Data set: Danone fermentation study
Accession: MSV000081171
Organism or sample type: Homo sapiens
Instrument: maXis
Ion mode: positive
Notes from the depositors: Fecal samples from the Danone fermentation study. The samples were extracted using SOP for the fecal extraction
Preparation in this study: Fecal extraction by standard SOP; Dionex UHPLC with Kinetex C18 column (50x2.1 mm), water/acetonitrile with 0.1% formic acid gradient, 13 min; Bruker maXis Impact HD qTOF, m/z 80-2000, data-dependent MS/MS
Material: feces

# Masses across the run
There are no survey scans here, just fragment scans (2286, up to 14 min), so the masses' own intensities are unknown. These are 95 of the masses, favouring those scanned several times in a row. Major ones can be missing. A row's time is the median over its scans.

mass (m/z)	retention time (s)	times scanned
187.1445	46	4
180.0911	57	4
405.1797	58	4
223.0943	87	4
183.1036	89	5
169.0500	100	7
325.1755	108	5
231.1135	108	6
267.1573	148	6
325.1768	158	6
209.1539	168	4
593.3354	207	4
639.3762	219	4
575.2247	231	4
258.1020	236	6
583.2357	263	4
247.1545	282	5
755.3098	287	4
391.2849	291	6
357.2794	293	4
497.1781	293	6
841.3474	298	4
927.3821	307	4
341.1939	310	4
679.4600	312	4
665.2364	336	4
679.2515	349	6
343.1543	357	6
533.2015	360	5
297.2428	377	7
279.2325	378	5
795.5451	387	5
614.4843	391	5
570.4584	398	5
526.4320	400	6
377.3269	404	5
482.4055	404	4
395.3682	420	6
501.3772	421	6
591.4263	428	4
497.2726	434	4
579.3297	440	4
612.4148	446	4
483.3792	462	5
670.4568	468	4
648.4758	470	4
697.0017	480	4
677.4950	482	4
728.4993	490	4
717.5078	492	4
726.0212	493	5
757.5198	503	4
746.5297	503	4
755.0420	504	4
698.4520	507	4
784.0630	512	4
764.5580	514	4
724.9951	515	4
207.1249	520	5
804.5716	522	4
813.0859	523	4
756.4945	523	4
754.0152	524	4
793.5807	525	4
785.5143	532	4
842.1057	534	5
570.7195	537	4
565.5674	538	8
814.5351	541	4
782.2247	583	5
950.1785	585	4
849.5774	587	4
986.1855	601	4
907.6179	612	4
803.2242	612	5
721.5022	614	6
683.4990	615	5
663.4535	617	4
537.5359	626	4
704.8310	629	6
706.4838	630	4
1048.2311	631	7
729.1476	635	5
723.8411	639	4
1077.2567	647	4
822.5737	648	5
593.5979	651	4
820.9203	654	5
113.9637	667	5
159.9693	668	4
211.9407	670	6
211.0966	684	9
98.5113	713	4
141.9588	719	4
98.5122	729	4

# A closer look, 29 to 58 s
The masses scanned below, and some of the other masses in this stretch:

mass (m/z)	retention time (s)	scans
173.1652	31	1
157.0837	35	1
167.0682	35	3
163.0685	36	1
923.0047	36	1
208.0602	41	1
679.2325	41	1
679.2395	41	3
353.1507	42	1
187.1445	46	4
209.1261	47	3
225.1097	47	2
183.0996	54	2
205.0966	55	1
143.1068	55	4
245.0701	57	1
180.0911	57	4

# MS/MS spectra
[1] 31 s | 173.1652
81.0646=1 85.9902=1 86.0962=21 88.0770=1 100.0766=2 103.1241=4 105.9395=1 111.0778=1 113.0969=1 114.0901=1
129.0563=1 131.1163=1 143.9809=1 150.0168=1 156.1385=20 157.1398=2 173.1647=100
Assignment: C9H21N2O+; most likely C9H20N2O as [M+H]+. No structure assigned. A better scan would help confirm this. Confidence 0.92.
Peak assignments:
86.0962 = C5H12N+
100.0766 = C5H10NO+
113.0969 = C7H13O+
156.1385 = C9H18NO+
173.1647 = precursor

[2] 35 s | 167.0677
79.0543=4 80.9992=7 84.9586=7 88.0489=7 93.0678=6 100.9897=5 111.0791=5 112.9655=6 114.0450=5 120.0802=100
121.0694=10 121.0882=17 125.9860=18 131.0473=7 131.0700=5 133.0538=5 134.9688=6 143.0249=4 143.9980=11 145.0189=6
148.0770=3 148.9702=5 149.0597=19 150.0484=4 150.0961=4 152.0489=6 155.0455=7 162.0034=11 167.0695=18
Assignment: Likely inorganic or metal-containing ion. A better scan would help confirm this. Confidence 0.74.

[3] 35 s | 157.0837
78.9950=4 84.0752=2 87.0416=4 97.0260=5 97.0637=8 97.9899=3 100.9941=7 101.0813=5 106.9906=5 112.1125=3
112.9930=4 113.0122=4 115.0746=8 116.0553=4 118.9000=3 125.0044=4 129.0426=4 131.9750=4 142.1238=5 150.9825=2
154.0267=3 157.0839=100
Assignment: Ion formula probably C6H14NaO3+. The call may need more than this one scan.

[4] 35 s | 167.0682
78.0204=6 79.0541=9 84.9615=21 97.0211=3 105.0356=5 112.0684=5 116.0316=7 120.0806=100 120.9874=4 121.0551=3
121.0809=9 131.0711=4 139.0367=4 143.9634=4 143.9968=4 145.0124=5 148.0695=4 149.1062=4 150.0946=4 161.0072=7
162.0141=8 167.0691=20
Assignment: Likely inorganic or metal-containing ion. A better scan would help confirm this. Confidence 0.71.

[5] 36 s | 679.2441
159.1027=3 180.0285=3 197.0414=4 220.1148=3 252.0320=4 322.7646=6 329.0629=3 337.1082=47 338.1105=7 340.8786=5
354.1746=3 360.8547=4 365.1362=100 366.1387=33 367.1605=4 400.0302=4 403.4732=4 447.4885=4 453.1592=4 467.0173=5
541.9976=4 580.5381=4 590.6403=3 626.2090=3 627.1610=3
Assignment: Ion formula probably C35H35N8O5S+. A better scan would help confirm this. Confidence 0.69.
Possible structures for C35H34N8O5S [M+H]+ (probability):
[C-]#[N+]C(=Cc1cc2c(s1)-c1ccc(N(C)CCOC(=O)NCc3ccc(COc4nc(N)nc5nc[nH]c45)cc3)cc1C2(C)C)C(=O)OC 0.19
COC(=O)C(C#N)=Cc1cc2c(s1)-c1ccc(N(C)CCOC(=O)NCc3ccc(COc4nc(N)nc5nc[nH]c45)cc3)cc1C2(C)C 0.08
other 0.73
Peak assignments:
252.0320 = C11H10NO4S+

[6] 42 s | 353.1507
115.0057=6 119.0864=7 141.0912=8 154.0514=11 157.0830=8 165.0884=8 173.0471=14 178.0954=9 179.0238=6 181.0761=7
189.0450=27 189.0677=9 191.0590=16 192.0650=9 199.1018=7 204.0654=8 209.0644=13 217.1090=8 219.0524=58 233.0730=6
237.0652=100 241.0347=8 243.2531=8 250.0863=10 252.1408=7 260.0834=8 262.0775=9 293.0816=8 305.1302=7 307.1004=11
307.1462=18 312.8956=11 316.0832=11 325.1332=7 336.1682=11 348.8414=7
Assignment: C20H21N2O4+; most likely C20H20N2O4 as [M+H]+. No structure assigned. A better scan would help confirm this. Confidence 0.74.
Possible structures for C20H20N2O4 [M+H]+ (probability):
CCOC(=O)CC1CC(C(=O)OCC)=C(c2ccccc2)C1(C#N)C#N 0.11
other 0.89
Peak assignments:
119.0864 = C9H11+
141.0912 = C8H13O2+
173.0471 = C10H7NO2+•
181.0761 = C12H9N2+
192.0650 = C10H10NO3+
204.0654 = C11H10NO3+
219.0524 = C11H9NO4+•
237.0652 = C14H9N2O2+
250.0863 = C16H12NO2+
293.0816 = C18H13O4+
305.1302 = C19H17N2O2+

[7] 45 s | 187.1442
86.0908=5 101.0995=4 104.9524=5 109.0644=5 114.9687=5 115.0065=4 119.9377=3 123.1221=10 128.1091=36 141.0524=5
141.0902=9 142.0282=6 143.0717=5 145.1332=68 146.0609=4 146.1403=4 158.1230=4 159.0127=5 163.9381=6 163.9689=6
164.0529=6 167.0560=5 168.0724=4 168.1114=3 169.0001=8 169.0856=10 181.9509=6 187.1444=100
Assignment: Tentatively N-(5-acetamidopentyl)acetamide, CC(=O)NCCCCCNC(C)=O or a related isomer (C9H18N2O2, [M+H]+). Confidence 0.58. Class: Carboxylic acids and derivatives.
Possible structures for C9H18N2O2 [M+H]+ (probability):
N-(5-acetamidopentyl)acetamide, CC(=O)NCCCCCNC(C)=O 0.43
6-acetamido-N-methylhexanamide, CNC(=O)CCCCCNC(C)=O 0.04
other 0.53
Peak assignments:
109.0644 = C7H9O+
141.0902 = C8H13O2+
145.1332 = C7H17N2O+
187.1444 = precursor

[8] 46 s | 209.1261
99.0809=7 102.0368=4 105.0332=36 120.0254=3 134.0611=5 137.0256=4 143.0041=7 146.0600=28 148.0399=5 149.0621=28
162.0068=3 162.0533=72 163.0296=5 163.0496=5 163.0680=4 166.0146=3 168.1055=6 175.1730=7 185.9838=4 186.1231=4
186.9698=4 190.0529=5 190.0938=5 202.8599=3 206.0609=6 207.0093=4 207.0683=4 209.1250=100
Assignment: Comes out with scan 7, and together they fit one molecule, C9H18N2O2, as [M+H]+ there and [M+Na]+ here. That would make the ion C9H18N2NaO2+.

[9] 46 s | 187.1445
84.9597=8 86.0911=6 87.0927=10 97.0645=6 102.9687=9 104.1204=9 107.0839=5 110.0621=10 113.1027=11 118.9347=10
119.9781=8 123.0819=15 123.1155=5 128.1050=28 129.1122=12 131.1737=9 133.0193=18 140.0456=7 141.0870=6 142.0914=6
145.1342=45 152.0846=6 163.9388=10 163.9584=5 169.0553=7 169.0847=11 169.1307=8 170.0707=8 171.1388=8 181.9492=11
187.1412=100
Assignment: Mass differences fit C2H2O to 145.1342. Small ions: 145.1342 C7H17N2O+.

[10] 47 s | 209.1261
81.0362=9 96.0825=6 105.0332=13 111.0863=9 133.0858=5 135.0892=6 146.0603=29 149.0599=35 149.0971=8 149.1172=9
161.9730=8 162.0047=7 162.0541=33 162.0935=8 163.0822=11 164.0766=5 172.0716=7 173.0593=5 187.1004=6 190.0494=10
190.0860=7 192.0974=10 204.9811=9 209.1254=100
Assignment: Comes out with scan 7, and together they fit one molecule, C9H18N2O2, as [M+H]+ there and [M+Na]+ here. That would make the ion C9H18N2NaO2+.

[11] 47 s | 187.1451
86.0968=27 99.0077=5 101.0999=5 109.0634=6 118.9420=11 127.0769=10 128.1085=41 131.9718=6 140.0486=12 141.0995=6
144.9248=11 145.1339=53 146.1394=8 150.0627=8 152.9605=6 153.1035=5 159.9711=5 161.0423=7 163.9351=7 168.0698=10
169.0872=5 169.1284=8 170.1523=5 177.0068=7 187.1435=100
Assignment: Ion formula C9H19N2O2+; adduct and structure open. A better scan would help confirm this.

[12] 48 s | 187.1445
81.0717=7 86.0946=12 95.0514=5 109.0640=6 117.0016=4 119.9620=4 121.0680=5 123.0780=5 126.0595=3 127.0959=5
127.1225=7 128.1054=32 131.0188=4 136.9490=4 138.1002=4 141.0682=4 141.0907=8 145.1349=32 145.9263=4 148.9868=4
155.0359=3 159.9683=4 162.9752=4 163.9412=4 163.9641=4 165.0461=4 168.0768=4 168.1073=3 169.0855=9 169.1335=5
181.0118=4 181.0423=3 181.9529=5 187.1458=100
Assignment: Mass differences fit H2O to 169.1335, C2H2O to 145.1349, C2H4O2 to 127.1225. Small ions: 127.1225 C7H15N2+.

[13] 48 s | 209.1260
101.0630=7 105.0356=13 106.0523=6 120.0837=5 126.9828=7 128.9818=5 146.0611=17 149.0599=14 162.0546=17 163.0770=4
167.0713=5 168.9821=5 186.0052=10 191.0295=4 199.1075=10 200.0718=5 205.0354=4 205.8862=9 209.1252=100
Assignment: Elutes with scan 7, and together they fit one molecule, C9H18N2O2, as [M+H]+ there and [M+Na]+ here. The ion is then C9H18N2NaO2+.

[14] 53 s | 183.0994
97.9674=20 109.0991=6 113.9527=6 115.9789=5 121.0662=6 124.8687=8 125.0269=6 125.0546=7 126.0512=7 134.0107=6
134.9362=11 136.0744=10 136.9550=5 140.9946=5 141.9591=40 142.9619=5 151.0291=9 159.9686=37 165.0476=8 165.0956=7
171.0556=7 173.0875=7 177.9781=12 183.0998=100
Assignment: Likely inorganic or metal-containing ion. A better scan would help confirm this. Confidence 0.78.

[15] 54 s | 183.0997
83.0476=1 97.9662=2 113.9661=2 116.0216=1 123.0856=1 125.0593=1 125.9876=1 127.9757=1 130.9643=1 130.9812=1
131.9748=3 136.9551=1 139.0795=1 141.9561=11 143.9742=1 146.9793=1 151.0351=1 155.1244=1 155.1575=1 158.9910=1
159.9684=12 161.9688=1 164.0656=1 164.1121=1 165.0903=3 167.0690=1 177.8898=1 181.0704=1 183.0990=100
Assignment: Likely inorganic or metal-containing ion. Confidence 0.80.

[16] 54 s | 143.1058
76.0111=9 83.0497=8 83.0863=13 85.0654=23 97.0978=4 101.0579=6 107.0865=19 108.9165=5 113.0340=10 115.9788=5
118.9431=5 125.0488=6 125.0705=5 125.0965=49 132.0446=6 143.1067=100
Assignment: C8H15O2+; most likely C8H14O2 as [M+H]+. No structure assigned. A better scan would help confirm this. Confidence 0.72.
Peak assignments:
83.0497 = C5H7O+
83.0863 = C6H11+
85.0654 = C5H9O+
107.0865 = C8H11+
125.0965 = C8H13O+
143.1067 = precursor

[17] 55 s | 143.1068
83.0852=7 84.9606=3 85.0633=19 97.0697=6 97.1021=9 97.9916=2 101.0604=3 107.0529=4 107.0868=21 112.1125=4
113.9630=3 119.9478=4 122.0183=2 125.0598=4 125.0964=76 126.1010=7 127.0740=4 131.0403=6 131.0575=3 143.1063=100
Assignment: C8H15O2+; most likely C8H14O2 as [M+H]+. No structure assigned. A better scan would help confirm this. Confidence 0.74.
Peak assignments:
83.0852 = C6H11+
97.1021 = C7H13+
125.0964 = C8H13O+
143.1063 = precursor

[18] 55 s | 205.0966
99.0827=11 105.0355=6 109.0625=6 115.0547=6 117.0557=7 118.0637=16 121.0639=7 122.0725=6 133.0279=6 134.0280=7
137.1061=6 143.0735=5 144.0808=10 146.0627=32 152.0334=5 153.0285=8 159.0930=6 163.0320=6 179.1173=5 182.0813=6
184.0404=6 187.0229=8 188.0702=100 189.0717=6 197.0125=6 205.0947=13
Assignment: C11H13N2O2+; most likely C11H12N2O2 as [M+H]+. No structure assigned. A better scan would help confirm this. Confidence 0.84.
Possible structures for C11H12N2O2 [M+H]+ (probability):
Tryptophan, NC(Cc1c[nH]c2ccccc12)C(=O)O 0.26
2-(1H-indol-3-ylmethylamino)acetic acid, O=C(O)CNCc1c[nH]c2ccccc12 0.12
other 0.62
Peak assignments:
115.0547 = C9H7+
121.0639 = C8H9O+
133.0279 = C8H5O2+
144.0808 = C10H10N+
188.0702 = C11H10NO2+

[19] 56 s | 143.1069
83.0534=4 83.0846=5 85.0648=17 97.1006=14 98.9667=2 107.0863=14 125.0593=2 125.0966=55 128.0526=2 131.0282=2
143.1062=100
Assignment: C8H15O2+; most likely C8H14O2 as [M+H]+. No structure assigned. Confidence 0.77.
Peak assignments:
83.0846 = C6H11+
85.0648 = C5H9O+
97.1006 = C7H13+
107.0863 = C8H11+
125.0966 = C8H13O+
143.1062 = precursor

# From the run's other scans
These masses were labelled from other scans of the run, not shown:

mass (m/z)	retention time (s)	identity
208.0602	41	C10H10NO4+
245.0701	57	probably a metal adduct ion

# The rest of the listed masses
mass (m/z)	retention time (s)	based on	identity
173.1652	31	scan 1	probably C9H20N2O [M+H]+
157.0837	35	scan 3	tentatively C6H14NaO3+
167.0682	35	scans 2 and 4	probably an inorganic or metal-containing ion
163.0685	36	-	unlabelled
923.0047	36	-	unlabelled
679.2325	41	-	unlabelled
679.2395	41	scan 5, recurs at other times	tentatively C35H35N8O5S+ (perhaps background, or a peak's tail)
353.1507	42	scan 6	probably C20H20N2O4 [M+H]+
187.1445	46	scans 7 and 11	tentatively N-(5-acetamidopentyl)acetamide or an isomer, C9H18N2O2 [M+H]+
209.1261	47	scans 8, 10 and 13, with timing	probably [M+Na]+ of the molecule that gives 187.1445 (tentatively N-(5-acetamidopentyl)acetamide or an isomer)
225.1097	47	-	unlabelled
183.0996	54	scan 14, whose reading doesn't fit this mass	unlabelled
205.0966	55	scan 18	probably C11H12N2O2 [M+H]+
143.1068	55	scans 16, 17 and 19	probably C8H14O2 [M+H]+
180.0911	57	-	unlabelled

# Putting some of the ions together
- At 46 s, 2 masses probably come from one molecule, tentatively N-(5-acetamidopentyl)acetamide or an isomer (C9H18N2O2): 187.1445 [M+H]+ and 209.1261 [M+Na]+.